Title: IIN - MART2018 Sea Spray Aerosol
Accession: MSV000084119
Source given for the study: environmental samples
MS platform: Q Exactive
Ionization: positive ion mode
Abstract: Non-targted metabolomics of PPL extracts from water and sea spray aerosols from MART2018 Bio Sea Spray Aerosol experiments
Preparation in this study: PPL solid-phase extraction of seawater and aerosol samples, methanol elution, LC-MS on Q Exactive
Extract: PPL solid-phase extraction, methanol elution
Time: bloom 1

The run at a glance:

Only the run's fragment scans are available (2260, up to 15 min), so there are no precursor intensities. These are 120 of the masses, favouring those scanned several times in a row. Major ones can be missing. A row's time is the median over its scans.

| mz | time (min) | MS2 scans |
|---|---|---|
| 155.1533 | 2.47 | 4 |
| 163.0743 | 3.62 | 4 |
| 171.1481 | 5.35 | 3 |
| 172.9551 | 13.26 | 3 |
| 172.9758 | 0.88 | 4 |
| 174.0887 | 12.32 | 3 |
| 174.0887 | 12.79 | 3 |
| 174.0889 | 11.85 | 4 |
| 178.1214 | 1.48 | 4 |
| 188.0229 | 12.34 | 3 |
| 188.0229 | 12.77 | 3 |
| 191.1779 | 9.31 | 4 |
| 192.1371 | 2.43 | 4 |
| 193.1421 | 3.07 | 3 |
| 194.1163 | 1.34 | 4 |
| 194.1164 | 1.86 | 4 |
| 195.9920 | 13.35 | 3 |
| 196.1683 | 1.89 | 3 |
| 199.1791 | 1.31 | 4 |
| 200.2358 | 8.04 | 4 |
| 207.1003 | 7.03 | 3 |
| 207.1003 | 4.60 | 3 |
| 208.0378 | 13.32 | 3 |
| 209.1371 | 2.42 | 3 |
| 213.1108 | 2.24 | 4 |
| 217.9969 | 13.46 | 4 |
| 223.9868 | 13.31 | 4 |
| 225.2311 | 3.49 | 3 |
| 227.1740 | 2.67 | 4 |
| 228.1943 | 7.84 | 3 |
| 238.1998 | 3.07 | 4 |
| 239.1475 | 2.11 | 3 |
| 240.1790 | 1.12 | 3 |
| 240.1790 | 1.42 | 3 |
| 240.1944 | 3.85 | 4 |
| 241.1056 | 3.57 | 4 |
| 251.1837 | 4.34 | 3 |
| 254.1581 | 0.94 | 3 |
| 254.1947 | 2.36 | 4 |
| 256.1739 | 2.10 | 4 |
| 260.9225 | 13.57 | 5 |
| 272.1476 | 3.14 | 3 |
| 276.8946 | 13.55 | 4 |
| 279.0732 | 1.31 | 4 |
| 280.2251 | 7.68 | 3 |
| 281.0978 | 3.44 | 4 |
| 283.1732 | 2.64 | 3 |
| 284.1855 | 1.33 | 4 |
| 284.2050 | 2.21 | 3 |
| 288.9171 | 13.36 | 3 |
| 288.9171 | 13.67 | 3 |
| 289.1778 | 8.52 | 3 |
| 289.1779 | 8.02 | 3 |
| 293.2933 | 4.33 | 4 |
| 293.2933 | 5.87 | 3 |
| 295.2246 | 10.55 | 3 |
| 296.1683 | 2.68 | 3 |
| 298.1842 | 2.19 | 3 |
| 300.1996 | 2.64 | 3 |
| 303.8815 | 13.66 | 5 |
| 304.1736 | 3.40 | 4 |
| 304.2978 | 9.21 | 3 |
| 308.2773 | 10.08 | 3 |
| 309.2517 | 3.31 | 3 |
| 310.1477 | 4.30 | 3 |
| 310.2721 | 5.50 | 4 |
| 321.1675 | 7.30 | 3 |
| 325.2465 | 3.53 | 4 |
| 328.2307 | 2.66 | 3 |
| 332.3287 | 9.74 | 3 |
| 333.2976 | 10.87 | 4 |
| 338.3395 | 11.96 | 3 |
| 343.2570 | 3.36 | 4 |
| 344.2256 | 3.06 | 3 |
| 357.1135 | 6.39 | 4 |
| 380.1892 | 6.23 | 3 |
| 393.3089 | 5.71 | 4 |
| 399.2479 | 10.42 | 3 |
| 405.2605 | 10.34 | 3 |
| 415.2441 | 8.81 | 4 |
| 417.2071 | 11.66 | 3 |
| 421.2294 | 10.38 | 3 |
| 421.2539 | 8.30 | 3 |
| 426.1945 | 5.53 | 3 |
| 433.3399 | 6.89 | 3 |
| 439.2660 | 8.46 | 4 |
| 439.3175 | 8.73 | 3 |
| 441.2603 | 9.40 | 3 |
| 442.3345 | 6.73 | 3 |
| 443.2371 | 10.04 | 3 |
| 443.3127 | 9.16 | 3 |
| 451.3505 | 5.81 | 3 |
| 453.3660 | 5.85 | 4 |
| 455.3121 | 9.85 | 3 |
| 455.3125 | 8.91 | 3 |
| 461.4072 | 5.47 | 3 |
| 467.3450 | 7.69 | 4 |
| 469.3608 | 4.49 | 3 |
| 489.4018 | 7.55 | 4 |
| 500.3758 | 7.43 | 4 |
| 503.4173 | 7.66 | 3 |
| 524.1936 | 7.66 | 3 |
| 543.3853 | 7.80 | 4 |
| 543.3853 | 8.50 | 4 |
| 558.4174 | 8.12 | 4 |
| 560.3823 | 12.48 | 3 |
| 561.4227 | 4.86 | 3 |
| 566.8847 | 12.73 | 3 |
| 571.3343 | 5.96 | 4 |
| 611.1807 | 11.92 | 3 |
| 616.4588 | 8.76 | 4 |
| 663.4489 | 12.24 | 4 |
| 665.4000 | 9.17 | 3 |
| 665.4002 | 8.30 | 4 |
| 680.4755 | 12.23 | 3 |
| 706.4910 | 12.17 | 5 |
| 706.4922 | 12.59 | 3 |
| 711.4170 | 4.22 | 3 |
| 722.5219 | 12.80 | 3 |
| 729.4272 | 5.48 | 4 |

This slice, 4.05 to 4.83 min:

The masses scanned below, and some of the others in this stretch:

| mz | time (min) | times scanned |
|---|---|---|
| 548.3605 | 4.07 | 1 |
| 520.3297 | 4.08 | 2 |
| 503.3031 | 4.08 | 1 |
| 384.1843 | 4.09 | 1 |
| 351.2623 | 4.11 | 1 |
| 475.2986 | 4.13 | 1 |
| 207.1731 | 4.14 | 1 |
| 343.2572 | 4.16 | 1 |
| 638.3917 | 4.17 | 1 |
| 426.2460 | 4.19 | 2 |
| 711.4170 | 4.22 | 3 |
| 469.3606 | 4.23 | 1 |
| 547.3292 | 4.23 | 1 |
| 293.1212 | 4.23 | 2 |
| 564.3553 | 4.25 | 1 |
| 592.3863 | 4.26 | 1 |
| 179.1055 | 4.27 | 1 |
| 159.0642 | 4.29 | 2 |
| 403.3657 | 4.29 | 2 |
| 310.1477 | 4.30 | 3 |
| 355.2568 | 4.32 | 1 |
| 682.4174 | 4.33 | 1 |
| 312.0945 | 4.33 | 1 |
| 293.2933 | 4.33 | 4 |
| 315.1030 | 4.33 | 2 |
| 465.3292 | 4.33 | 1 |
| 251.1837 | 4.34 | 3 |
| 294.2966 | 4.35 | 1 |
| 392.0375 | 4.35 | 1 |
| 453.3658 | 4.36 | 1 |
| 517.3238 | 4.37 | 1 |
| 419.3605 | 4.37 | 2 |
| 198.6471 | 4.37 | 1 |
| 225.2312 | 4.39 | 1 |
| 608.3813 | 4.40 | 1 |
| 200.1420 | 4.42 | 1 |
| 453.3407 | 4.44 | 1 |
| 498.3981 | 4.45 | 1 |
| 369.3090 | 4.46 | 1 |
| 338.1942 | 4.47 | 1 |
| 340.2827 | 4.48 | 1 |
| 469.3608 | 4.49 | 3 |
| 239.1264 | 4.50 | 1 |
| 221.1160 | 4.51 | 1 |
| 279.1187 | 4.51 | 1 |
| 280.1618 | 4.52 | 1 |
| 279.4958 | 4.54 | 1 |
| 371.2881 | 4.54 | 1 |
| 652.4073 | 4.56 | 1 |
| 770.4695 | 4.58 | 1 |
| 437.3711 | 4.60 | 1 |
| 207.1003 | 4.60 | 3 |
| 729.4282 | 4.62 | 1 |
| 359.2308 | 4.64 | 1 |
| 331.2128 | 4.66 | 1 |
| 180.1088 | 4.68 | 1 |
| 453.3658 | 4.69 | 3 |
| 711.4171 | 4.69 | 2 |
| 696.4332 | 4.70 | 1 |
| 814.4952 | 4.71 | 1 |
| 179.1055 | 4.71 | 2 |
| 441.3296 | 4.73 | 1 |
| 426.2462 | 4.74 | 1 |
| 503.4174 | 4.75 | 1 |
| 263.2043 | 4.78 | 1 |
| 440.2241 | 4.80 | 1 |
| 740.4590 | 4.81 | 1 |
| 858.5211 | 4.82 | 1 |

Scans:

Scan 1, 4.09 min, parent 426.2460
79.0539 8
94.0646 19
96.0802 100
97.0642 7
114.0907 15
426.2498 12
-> Formula only (level 4): ion C22H36NO7+; adduct uncertain.
Peak formulas, by exact mass: m/z 79.0539 C6H7+; m/z 94.0646 C6H8N+; m/z 96.0802 C6H10N+; m/z 97.0642 C6H9O+; m/z 114.0907 C6H12NO+; m/z 426.2498 C22H36NO7+ precursor

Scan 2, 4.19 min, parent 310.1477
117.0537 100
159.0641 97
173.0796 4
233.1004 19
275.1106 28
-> Ion formula C12H24NO8+; adduct and structure open.
Peak formulas, by exact mass: m/z 117.0537 C5H9O3+; m/z 159.0641 C7H11O4+; m/z 173.0796 C8H13O4+; m/z 233.1004 C10H17O6+; m/z 275.1106 C12H19O7+

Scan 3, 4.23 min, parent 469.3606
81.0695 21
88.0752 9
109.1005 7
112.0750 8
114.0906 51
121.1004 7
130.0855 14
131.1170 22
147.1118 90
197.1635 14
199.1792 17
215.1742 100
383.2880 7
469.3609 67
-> C26H49N2O5+; most likely C26H48N2O5 as [M+H]+. No structure assigned.
Peak formulas, by exact mass: m/z 81.0695 C6H9+; m/z 88.0752 C4H10NO+; m/z 109.1005 C8H13+; m/z 112.0750 C6H10NO+; m/z 114.0906 C6H12NO+; m/z 121.1004 C9H13+; m/z 130.0855 C6H12NO2+; m/z 131.1170 C6H15N2O+; m/z 147.1118 C6H15N2O2+; m/z 197.1635 C11H21N2O+; m/z 199.1792 C11H23N2O+; m/z 215.1742 C11H23N2O2+; m/z 383.2880 C21H39N2O4+; m/z 469.3609 C26H49N2O5+ precursor

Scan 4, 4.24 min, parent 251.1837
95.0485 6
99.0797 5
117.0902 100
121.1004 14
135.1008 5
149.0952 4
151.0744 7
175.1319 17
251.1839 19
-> C12H27O5+; most likely C12H26O5 as [M+H]+. No structure assigned. Class: Organooxygen compounds.
Peak formulas, by exact mass: m/z 95.0485 C6H7O+; m/z 99.0797 C6H11O+; m/z 117.0902 C6H13O2+; m/z 121.1004 C9H13+; m/z 135.1008 C6H15O3+; m/z 149.0952 C10H13O+; m/z 175.1319 C9H19O3+; m/z 251.1839 C12H27O5+ precursor
Structure candidates for C12H26O5 [M+H]+, most likely first: Tetrapropylene glycol, CC(O)COC(C)COC(C)COC(C)CO 0.16; 3-[3-[3-(3-hydroxypropoxy)propoxy]propoxy]propan-1-ol, OCCCOCCCOCCCOCCCO 0.07; CC(O)COC(C)COCC(C)OCC(C)O 0.06; CC(O)COCC(C)OC(C)COCC(C)O 0.04; not listed 0.67

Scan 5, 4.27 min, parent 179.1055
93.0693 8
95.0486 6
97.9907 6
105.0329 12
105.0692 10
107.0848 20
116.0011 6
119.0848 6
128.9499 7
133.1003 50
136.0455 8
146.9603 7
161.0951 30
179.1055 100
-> Ion formula C11H15O2+; adduct and structure open.
Peak formulas, by exact mass: m/z 93.0693 C7H9+; m/z 95.0486 C6H7O+; m/z 105.0329 C7H5O+; m/z 105.0692 C8H9+; m/z 107.0848 C8H11+; m/z 119.0848 C9H11+; m/z 133.1003 C10H13+; m/z 161.0951 C11H13O+; m/z 179.1055 C11H15O2+ precursor

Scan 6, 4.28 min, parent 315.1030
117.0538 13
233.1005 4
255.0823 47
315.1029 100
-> C12H20NaO8+; most likely C12H20O8 as [M+Na]+. No structure assigned. Class: Glycerolipids.
Peak formulas, by exact mass: m/z 117.0538 C5H9O3+; m/z 233.1005 C10H17O6+; m/z 255.0823 C10H16NaO6+; m/z 315.1029 C12H20NaO8+ precursor
Structure candidates for C12H20O8 [M+Na]+, most likely first: [3-(2,3-diacetyloxypropoxy)-2-hydroxypropyl] acetate, CC(=O)OCC(O)COCC(COC(C)=O)OC(C)=O 0.33; CC(=O)OCC(COCC(CO)OC(C)=O)OC(C)=O 0.16; [2-(2,3-diacetyloxypropoxy)-3-hydroxypropyl] acetate, CC(=O)OCC(CO)OCC(COC(C)=O)OC(C)=O 0.09; [3-acetyloxy-2-(2-acetyloxy-1-methoxyethoxy)propyl] acetate, COC(COC(C)=O)OC(COC(C)=O)COC(C)=O 0.03; not listed 0.39

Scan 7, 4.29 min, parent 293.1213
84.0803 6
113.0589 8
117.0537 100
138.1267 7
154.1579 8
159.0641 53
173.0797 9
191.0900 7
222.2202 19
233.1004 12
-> C12H21O8+; most likely C12H20O8 as [M+H]+. No structure assigned. Class: Glycerolipids.
Peak formulas, by exact mass: m/z 113.0589 C6H9O2+; m/z 117.0537 C5H9O3+; m/z 159.0641 C7H11O4+; m/z 173.0797 C8H13O4+; m/z 191.0900 C8H15O5+; m/z 233.1004 C10H17O6+
Structure candidates for C12H20O8 [M+H]+, most likely first: [3-(2,3-diacetyloxypropoxy)-2-hydroxypropyl] acetate, CC(=O)OCC(O)COCC(COC(C)=O)OC(C)=O 0.18; CC(=O)OCC(COCC(CO)OC(C)=O)OC(C)=O 0.15; [2-(2,3-diacetyloxypropoxy)-3-hydroxypropyl] acetate, CC(=O)OCC(CO)OCC(COC(C)=O)OC(C)=O 0.10; not listed 0.57

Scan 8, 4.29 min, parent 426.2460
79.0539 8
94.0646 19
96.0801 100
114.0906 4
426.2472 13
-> Precursor ion composition C22H36NO7+; no structure assigned.
Peak formulas, by exact mass: m/z 79.0539 C6H7+; m/z 426.2472 C22H36NO7+ precursor

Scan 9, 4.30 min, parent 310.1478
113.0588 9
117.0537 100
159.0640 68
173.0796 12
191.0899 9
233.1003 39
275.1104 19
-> Elutes with scan 6, and the two masses fit one molecule, C12H20O8, as [M+Na]+ there and [M+NH4]+ here. That would make the ion C12H24NO8+.
Peak formulas, by exact mass: m/z 113.0588 C6H9O2+; m/z 117.0537 C5H9O3+; m/z 159.0640 C7H11O4+; m/z 173.0796 C8H13O4+; m/z 191.0899 C8H15O5+; m/z 233.1003 C10H17O6+; m/z 275.1104 C12H19O7+

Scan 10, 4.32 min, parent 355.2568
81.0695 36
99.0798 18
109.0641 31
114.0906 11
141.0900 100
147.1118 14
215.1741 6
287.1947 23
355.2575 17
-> C19H35N2O4+; most likely C19H34N2O4 as [M+H]+. No structure assigned.
Peak formulas, by exact mass: m/z 81.0695 C6H9+; m/z 99.0798 C6H11O+; m/z 109.0641 C7H9O+; m/z 114.0906 C6H12NO+; m/z 141.0900 C8H13O2+; m/z 147.1118 C6H15N2O2+; m/z 215.1741 C11H23N2O2+; m/z 287.1947 C14H27N2O4+; m/z 355.2575 C19H35N2O4+ precursor

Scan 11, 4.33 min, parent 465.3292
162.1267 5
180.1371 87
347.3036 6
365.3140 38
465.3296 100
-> Formula only (level 4): ion C26H45N2O5+; adduct uncertain.
Peak formulas, by exact mass: m/z 162.1267 C11H16N+; m/z 180.1371 C11H18NO+; m/z 347.3036 C22H39N2O+; m/z 365.3140 C22H41N2O2+; m/z 465.3296 C26H45N2O5+ precursor

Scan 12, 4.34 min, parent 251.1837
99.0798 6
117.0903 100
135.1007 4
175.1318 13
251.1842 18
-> C12H27O5+; most likely C12H26O5 as [M+H]+. No structure assigned. Class: Organooxygen compounds.
Peak formulas, by exact mass: m/z 99.0798 C6H11O+; m/z 117.0903 C6H13O2+; m/z 135.1007 C6H15O3+; m/z 175.1318 C9H19O3+; m/z 251.1842 C12H27O5+ precursor
Structure candidates for C12H26O5 [M+H]+, most likely first: CC(O)COCC(C)OC(C)COCC(C)O 0.29; Tetrapropylene glycol, CC(O)COC(C)COC(C)COC(C)CO 0.18; CC(O)COC(C)COCC(C)OCC(C)O 0.17; 1-[2-[2-(2-hydroxypropoxy)propoxy]propoxy]propan-2-ol, CC(O)COCC(C)OCC(C)OCC(C)O 0.09; 3-[3-[3-(3-hydroxypropoxy)propoxy]propoxy]propan-1-ol, OCCCOCCCOCCCOCCCO 0.09; not listed 0.18

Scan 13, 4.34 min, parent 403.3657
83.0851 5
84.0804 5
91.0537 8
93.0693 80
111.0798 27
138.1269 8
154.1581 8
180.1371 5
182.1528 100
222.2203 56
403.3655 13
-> Tentative composition C26H47N2O+.
Peak formulas, by exact mass: m/z 83.0851 C6H11+; m/z 84.0804 C5H10N+; m/z 91.0537 C7H7+; m/z 93.0693 C7H9+; m/z 111.0798 C7H11O+; m/z 138.1269 C9H16N+; m/z 154.1581 C10H20N+; m/z 180.1371 C11H18NO+; m/z 182.1528 C11H20NO+; m/z 222.2203 C15H28N+; m/z 403.3655 C26H47N2O+ precursor

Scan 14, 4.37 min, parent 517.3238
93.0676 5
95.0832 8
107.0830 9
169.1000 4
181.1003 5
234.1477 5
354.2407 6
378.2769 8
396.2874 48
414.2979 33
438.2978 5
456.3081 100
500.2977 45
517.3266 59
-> Ion formula C29H45N2O6+; adduct and structure open.
Peak formulas, by exact mass: m/z 169.1000 C13H13+; m/z 181.1003 C14H13+; m/z 234.1477 C14H20NO2+; m/z 354.2407 C23H32NO2+; m/z 378.2769 C26H36NO+; m/z 396.2874 C26H38NO2+; m/z 414.2979 C26H40NO3+; m/z 438.2978 C28H40NO3+; m/z 456.3081 C28H42NO4+; m/z 500.2977 C29H42NO6+; m/z 517.3266 C29H45N2O6+ precursor

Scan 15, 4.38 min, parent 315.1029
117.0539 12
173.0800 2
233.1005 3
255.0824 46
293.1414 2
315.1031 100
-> C12H20NaO8+; most likely C12H20O8 as [M+Na]+. No structure assigned. Class: Glycerolipids.
Peak formulas, by exact mass: m/z 117.0539 C5H9O3+; m/z 173.0800 C8H13O4+; m/z 233.1005 C10H17O6+; m/z 255.0824 C10H16NaO6+; m/z 315.1031 C12H20NaO8+ precursor
Structure candidates for C12H20O8 [M+Na]+, most likely first: [3-(2,3-diacetyloxypropoxy)-2-hydroxypropyl] acetate, CC(=O)OCC(O)COCC(COC(C)=O)OC(C)=O 0.33; CC(=O)OCC(COCC(CO)OC(C)=O)OC(C)=O 0.16; [2-(2,3-diacetyloxypropoxy)-3-hydroxypropyl] acetate, CC(=O)OCC(CO)OCC(COC(C)=O)OC(C)=O 0.09; [3-acetyloxy-2-(2-acetyloxy-1-methoxyethoxy)propyl] acetate, COC(COC(C)=O)OC(COC(C)=O)COC(C)=O 0.03; not listed 0.39

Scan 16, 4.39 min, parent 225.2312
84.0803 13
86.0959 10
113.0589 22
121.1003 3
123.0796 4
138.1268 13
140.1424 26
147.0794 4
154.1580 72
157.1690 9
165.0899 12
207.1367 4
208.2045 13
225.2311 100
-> C14H29N2+; most likely C14H28N2 as [M+H]+. No structure assigned.
Peak formulas, by exact mass: m/z 84.0803 C5H10N+; m/z 86.0959 C5H12N+; m/z 121.1003 C9H13+; m/z 138.1268 C9H16N+; m/z 140.1424 C9H18N+; m/z 154.1580 C10H20N+; m/z 157.1690 C9H21N2+; m/z 208.2045 C14H26N+; m/z 225.2311 C14H29N2+ precursor

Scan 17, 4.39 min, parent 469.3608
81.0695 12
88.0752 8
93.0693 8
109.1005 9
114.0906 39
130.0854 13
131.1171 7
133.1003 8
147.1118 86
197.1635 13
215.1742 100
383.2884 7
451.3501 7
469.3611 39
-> C26H49N2O5+; most likely C26H48N2O5 as [M+H]+. No structure assigned.
Peak formulas, by exact mass: m/z 81.0695 C6H9+; m/z 88.0752 C4H10NO+; m/z 93.0693 C7H9+; m/z 109.1005 C8H13+; m/z 114.0906 C6H12NO+; m/z 130.0854 C6H12NO2+; m/z 131.1171 C6H15N2O+; m/z 133.1003 C10H13+; m/z 147.1118 C6H15N2O2+; m/z 197.1635 C11H21N2O+; m/z 215.1742 C11H23N2O2+; m/z 383.2884 C21H39N2O4+; m/z 451.3501 C26H47N2O4+; m/z 469.3611 C26H49N2O5+ precursor

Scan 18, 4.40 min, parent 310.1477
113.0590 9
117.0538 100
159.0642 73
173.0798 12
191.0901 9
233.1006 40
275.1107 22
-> Comes out with scan 6, and together they fit one molecule, C12H20O8, as [M+Na]+ there and [M+NH4]+ here. That would make the ion C12H24NO8+.
Peak formulas, by exact mass: m/z 113.0590 C6H9O2+; m/z 117.0538 C5H9O3+; m/z 159.0642 C7H11O4+; m/z 173.0798 C8H13O4+; m/z 191.0901 C8H15O5+; m/z 233.1006 C10H17O6+; m/z 275.1107 C12H19O7+
Structure candidates for C12H20O8 [M+NH4]+, most likely first: [3-(2,3-diacetyloxypropoxy)-2-hydroxypropyl] acetate, CC(=O)OCC(O)COCC(COC(C)=O)OC(C)=O 0.23; CC(=O)OCC(COCC(CO)OC(C)=O)OC(C)=O 0.21; not listed 0.56

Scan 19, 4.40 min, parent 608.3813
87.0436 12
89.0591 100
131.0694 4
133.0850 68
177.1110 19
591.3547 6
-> Level 3: C26H54O14 | [M+NH4]+ | HO-PEG13-OH or isomer | OCCOCCOCCOCCOCCOCCOCCOCCOCCOCCOCCOCCOCCO.
Peak formulas, by exact mass: m/z 87.0436 C4H7O2+; m/z 89.0591 C4H9O2+; m/z 133.0850 C6H13O3+; m/z 177.1110 C8H17O4+; m/z 591.3547 C26H55O14+

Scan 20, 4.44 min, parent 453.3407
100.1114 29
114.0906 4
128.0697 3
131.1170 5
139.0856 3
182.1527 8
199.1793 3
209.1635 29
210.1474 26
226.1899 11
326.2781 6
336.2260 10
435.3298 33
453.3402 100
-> Ion formula C24H45N4O4+; adduct and structure open. Class: Lactams.
Peak formulas, by exact mass: m/z 100.1114 C6H14N+; m/z 114.0906 C6H12NO+; m/z 128.0697 C6H10NO2+; m/z 131.1170 C6H15N2O+; m/z 139.0856 C7H11N2O+; m/z 182.1527 C11H20NO+; m/z 199.1793 C11H23N2O+; m/z 209.1635 C12H21N2O+; m/z 210.1474 C12H20NO2+; m/z 226.1899 C12H24N3O+; m/z 326.2781 C18H36N3O2+; m/z 336.2260 C18H30N3O3+; m/z 435.3298 C24H43N4O3+; m/z 453.3402 C24H45N4O4+ precursor

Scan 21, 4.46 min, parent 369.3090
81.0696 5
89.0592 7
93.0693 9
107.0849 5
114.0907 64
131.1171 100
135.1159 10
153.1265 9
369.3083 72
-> The ion is best explained as C21H41N2O3+.
Peak formulas, by exact mass: m/z 81.0696 C6H9+; m/z 93.0693 C7H9+; m/z 107.0849 C8H11+; m/z 114.0907 C6H12NO+; m/z 131.1171 C6H15N2O+; m/z 135.1159 C10H15+; m/z 153.1265 C10H17O+; m/z 369.3083 C21H41N2O3+ precursor

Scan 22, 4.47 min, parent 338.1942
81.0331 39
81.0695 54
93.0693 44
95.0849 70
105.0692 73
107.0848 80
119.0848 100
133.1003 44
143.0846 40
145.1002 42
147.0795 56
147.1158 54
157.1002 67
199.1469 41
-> Tentative composition C18H28NO5+.
Peak formulas, by exact mass: m/z 81.0331 C5H5O+; m/z 81.0695 C6H9+; m/z 93.0693 C7H9+; m/z 95.0849 C7H11+; m/z 105.0692 C8H9+; m/z 107.0848 C8H11+; m/z 119.0848 C9H11+; m/z 133.1003 C10H13+; m/z 143.0846 C11H11+; m/z 145.1002 C11H13+; m/z 147.0795 C10H11O+; m/z 147.1158 C11H15+; m/z 157.1002 C12H13+; m/z 199.1469 C15H19+

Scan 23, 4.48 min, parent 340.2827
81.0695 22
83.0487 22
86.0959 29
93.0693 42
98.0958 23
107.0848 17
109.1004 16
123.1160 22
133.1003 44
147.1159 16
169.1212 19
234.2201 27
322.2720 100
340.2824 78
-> C20H38NO3+; most likely C20H37NO3 as [M+H]+. No structure assigned.
Peak formulas, by exact mass: m/z 81.0695 C6H9+; m/z 83.0487 C5H7O+; m/z 86.0959 C5H12N+; m/z 93.0693 C7H9+; m/z 98.0958 C6H12N+; m/z 107.0848 C8H11+; m/z 109.1004 C8H13+; m/z 123.1160 C9H15+; m/z 133.1003 C10H13+; m/z 147.1159 C11H15+; m/z 169.1212 C10H17O2+; m/z 234.2201 C16H28N+; m/z 322.2720 C20H36NO2+; m/z 340.2824 C20H38NO3+ precursor

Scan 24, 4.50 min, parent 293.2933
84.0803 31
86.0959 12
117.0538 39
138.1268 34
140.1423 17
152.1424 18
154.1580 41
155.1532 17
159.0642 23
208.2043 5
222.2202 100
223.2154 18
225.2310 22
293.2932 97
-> Ion formula C19H37N2+; adduct and structure open.
Peak formulas, by exact mass: m/z 84.0803 C5H10N+; m/z 86.0959 C5H12N+; m/z 138.1268 C9H16N+; m/z 140.1423 C9H18N+; m/z 152.1424 C10H18N+; m/z 154.1580 C10H20N+; m/z 155.1532 C9H19N2+; m/z 208.2043 C14H26N+; m/z 222.2202 C15H28N+; m/z 223.2154 C14H27N2+; m/z 225.2310 C14H29N2+; m/z 293.2932 C19H37N2+ precursor

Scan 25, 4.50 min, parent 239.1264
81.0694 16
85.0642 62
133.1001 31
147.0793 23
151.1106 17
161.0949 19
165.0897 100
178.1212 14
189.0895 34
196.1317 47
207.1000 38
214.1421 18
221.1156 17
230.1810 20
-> Ion formula C13H19O4+; adduct and structure open.
Peak formulas, by exact mass: m/z 81.0694 C6H9+; m/z 85.0642 C5H9O+; m/z 133.1001 C10H13+; m/z 147.0793 C10H11O+; m/z 151.1106 C10H15O+; m/z 161.0949 C11H13O+; m/z 165.0897 C10H13O2+; m/z 189.0895 C12H13O2+; m/z 207.1000 C12H15O3+; m/z 221.1156 C13H17O3+

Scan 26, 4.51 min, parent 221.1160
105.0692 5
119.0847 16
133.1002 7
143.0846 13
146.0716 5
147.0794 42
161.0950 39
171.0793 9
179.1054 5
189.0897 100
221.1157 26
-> Ion formula C13H17O3+; adduct and structure open.
Peak formulas, by exact mass: m/z 105.0692 C8H9+; m/z 119.0847 C9H11+; m/z 133.1002 C10H13+; m/z 143.0846 C11H11+; m/z 147.0794 C10H11O+; m/z 161.0950 C11H13O+; m/z 171.0793 C12H11O+; m/z 179.1054 C11H15O2+; m/z 189.0897 C12H13O2+; m/z 221.1157 C13H17O3+ precursor

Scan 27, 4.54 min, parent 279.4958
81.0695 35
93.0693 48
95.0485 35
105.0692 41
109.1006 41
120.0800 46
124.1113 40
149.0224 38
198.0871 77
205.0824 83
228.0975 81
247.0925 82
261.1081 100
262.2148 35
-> No formula scored well. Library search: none.

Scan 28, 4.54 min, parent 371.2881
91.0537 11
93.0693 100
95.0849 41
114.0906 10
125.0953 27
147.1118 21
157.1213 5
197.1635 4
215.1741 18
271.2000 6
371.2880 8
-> C20H39N2O4+; most likely C20H38N2O4 as [M+H]+. No structure assigned.
Peak formulas, by exact mass: m/z 91.0537 C7H7+; m/z 93.0693 C7H9+; m/z 95.0849 C7H11+; m/z 114.0906 C6H12NO+; m/z 125.0953 C8H13O+; m/z 147.1118 C6H15N2O2+; m/z 157.1213 C9H17O2+; m/z 197.1635 C11H21N2O+; m/z 215.1741 C11H23N2O2+; m/z 271.2000 C14H27N2O3+; m/z 371.2880 C20H39N2O4+ precursor

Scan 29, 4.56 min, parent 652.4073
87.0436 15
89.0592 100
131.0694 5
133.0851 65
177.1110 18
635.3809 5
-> C28H58O15, [M+NH4]+: HO-PEG14-OH or an isomer (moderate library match). O(CCOCCO)CCOCCOCCOCCOCCOCCOCCOCCOCCOCCOCCOCCO.
Peak formulas, by exact mass: m/z 87.0436 C4H7O2+; m/z 89.0592 C4H9O2+; m/z 131.0694 C6H11O3+; m/z 133.0851 C6H13O3+; m/z 177.1110 C8H17O4+

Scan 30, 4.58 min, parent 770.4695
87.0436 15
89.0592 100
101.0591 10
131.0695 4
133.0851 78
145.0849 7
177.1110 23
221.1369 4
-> C33H72NO18+; most likely C33H68O18 as [M+NH4]+. No structure assigned.
Peak formulas, by exact mass: m/z 87.0436 C4H7O2+; m/z 89.0592 C4H9O2+; m/z 101.0591 C5H9O2+; m/z 131.0695 C6H11O3+; m/z 133.0851 C6H13O3+; m/z 145.0849 C7H13O3+; m/z 177.1110 C8H17O4+; m/z 221.1369 C10H21O5+
Structure candidates for C33H68O18 [M+NH4]+, most likely first: OCCOCCOCCOCCOCCOCC(COCCOCCOCCOCCOCCO)OCCOCCOCCOCCOCCO 0.13; not listed 0.87

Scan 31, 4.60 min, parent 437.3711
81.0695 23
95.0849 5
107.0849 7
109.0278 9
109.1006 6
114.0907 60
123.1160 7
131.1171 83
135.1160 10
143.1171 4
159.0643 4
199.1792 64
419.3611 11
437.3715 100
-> Tentative composition C26H49N2O3+.
Peak formulas, by exact mass: m/z 81.0695 C6H9+; m/z 95.0849 C7H11+; m/z 107.0849 C8H11+; m/z 109.0278 C6H5O2+; m/z 109.1006 C8H13+; m/z 114.0907 C6H12NO+; m/z 123.1160 C9H15+; m/z 131.1171 C6H15N2O+; m/z 135.1160 C10H15+; m/z 143.1171 C7H15N2O+; m/z 199.1792 C11H23N2O+; m/z 419.3611 C26H47N2O2+; m/z 437.3715 C26H49N2O3+ precursor

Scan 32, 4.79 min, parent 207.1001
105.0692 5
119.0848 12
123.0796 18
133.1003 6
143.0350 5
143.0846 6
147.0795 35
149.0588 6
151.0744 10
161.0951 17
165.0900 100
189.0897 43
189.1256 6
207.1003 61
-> C12H15O3+; most likely C12H14O3 as [M+H]+. No structure assigned.
Peak formulas, by exact mass: m/z 105.0692 C8H9+; m/z 119.0848 C9H11+; m/z 123.0796 C8H11O+; m/z 133.1003 C10H13+; m/z 143.0846 C11H11+; m/z 147.0795 C10H11O+; m/z 149.0588 C9H9O2+; m/z 151.0744 C9H11O2+; m/z 161.0951 C11H13O+; m/z 165.0900 C10H13O2+; m/z 189.0897 C12H13O2+; m/z 207.1003 C12H15O3+ precursor

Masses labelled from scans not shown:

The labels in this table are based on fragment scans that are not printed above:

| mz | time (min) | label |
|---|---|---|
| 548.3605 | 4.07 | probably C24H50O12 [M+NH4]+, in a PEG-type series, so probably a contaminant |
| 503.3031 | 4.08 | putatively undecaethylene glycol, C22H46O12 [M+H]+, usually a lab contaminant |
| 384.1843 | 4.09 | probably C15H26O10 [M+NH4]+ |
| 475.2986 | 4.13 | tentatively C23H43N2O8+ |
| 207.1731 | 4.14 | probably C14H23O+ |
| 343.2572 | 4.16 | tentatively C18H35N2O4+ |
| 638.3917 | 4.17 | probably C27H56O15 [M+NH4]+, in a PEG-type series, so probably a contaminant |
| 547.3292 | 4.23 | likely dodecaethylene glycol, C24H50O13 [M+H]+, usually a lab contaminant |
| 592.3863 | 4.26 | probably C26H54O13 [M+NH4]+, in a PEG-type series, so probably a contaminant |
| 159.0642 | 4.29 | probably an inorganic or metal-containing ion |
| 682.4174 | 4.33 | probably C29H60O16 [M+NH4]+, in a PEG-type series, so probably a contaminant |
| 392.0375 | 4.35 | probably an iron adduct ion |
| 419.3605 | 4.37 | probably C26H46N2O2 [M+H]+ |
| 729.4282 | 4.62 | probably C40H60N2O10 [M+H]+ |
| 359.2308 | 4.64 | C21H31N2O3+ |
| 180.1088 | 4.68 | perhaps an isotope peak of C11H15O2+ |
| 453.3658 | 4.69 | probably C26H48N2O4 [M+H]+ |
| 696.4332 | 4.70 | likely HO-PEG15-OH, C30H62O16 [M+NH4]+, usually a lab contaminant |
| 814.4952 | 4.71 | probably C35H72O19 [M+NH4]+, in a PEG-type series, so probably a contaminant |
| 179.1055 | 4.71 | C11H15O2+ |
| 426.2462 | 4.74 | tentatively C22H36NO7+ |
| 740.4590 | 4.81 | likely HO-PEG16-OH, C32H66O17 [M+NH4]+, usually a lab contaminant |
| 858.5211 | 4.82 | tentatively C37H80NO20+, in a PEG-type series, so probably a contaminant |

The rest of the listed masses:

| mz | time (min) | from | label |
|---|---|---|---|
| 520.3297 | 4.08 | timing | probably [M+NH4]+ of the molecule that gives 503.3031 (putatively undecaethylene glycol), usually a lab contaminant |
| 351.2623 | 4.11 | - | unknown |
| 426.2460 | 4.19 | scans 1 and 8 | C22H36NO7+ |
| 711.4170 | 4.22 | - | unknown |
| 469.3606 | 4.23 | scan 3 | probably C26H48N2O5 [M+H]+ |
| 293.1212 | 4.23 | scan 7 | probably C12H20O8 [M+H]+ |
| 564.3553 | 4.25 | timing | probably [M+NH4]+ of the molecule that gives 547.3292 (likely dodecaethylene glycol), usually a lab contaminant |
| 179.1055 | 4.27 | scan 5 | C11H15O2+ |
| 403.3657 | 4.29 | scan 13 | tentatively C26H47N2O+ |
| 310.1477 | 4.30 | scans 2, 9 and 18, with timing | probably [M+NH4]+ of the molecule that gives 293.1212 (C12H20O8) |
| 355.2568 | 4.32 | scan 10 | probably C19H34N2O4 [M+H]+ |
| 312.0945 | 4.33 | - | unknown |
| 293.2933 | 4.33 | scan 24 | C19H37N2+ |
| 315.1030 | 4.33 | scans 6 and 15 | probably C12H20O8 [M+Na]+ |
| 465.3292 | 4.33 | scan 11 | C26H45N2O5+ |
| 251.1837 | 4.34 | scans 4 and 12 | probably C12H26O5 [M+H]+ |
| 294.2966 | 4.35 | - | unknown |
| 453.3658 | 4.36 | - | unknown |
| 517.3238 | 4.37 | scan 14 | C29H45N2O6+ |
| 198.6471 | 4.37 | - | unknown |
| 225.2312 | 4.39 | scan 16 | probably C14H28N2 [M+H]+ |
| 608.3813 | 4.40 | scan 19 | tentatively HO-PEG13-OH or an isomer, C26H54O14 [M+NH4]+, usually a lab contaminant |
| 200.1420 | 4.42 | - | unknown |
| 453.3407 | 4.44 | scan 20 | C24H45N4O4+ |
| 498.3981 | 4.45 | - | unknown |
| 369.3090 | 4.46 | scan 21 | C21H41N2O3+ |
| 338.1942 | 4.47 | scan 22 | tentatively C18H28NO5+ |
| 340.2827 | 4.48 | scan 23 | probably C20H37NO3 [M+H]+ |
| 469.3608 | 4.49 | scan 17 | probably C26H48N2O5 [M+H]+ |
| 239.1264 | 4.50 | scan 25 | C13H19O4+ |
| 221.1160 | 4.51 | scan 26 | C13H17O3+ |
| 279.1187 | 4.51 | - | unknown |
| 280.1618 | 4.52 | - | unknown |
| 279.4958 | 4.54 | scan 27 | unknown |
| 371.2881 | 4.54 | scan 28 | probably C20H38N2O4 [M+H]+ |
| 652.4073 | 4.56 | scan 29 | tentatively HO-PEG14-OH or an isomer, C28H58O15 [M+NH4]+, usually a lab contaminant |
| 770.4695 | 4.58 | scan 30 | probably C33H68O18 [M+NH4]+, in a PEG-type series, so probably a contaminant |
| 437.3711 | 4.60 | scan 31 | tentatively C26H49N2O3+ |
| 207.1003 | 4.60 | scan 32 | probably C12H14O3 [M+H]+ |
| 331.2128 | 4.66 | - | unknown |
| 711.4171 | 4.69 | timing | probably [M+H-H2O]+ of the molecule that gives 729.4282 (C40H60N2O10) |
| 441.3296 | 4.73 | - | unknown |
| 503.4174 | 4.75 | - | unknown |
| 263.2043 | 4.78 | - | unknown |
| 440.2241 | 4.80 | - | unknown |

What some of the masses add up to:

- At 4.08 min, 2 masses probably come from one molecule, putatively undecaethylene glycol (C22H46O12), usually a lab contaminant: 503.3031 [M+H]+ and 520.3297 [M+NH4]+.
- At 4.23 min, 2 masses probably come from one molecule, likely dodecaethylene glycol (C24H50O13), usually a lab contaminant: 547.3292 [M+H]+ and 564.3553 [M+NH4]+.
- At 4.23 min, 2 masses probably come from one molecule, C12H20O8: 293.1212 [M+H]+ and 310.1477 [M+NH4]+.
- At 4.62 min, 2 masses probably come from one molecule, C40H60N2O10: 729.4282 [M+H]+ and 711.4171 [M+H-H2O]+.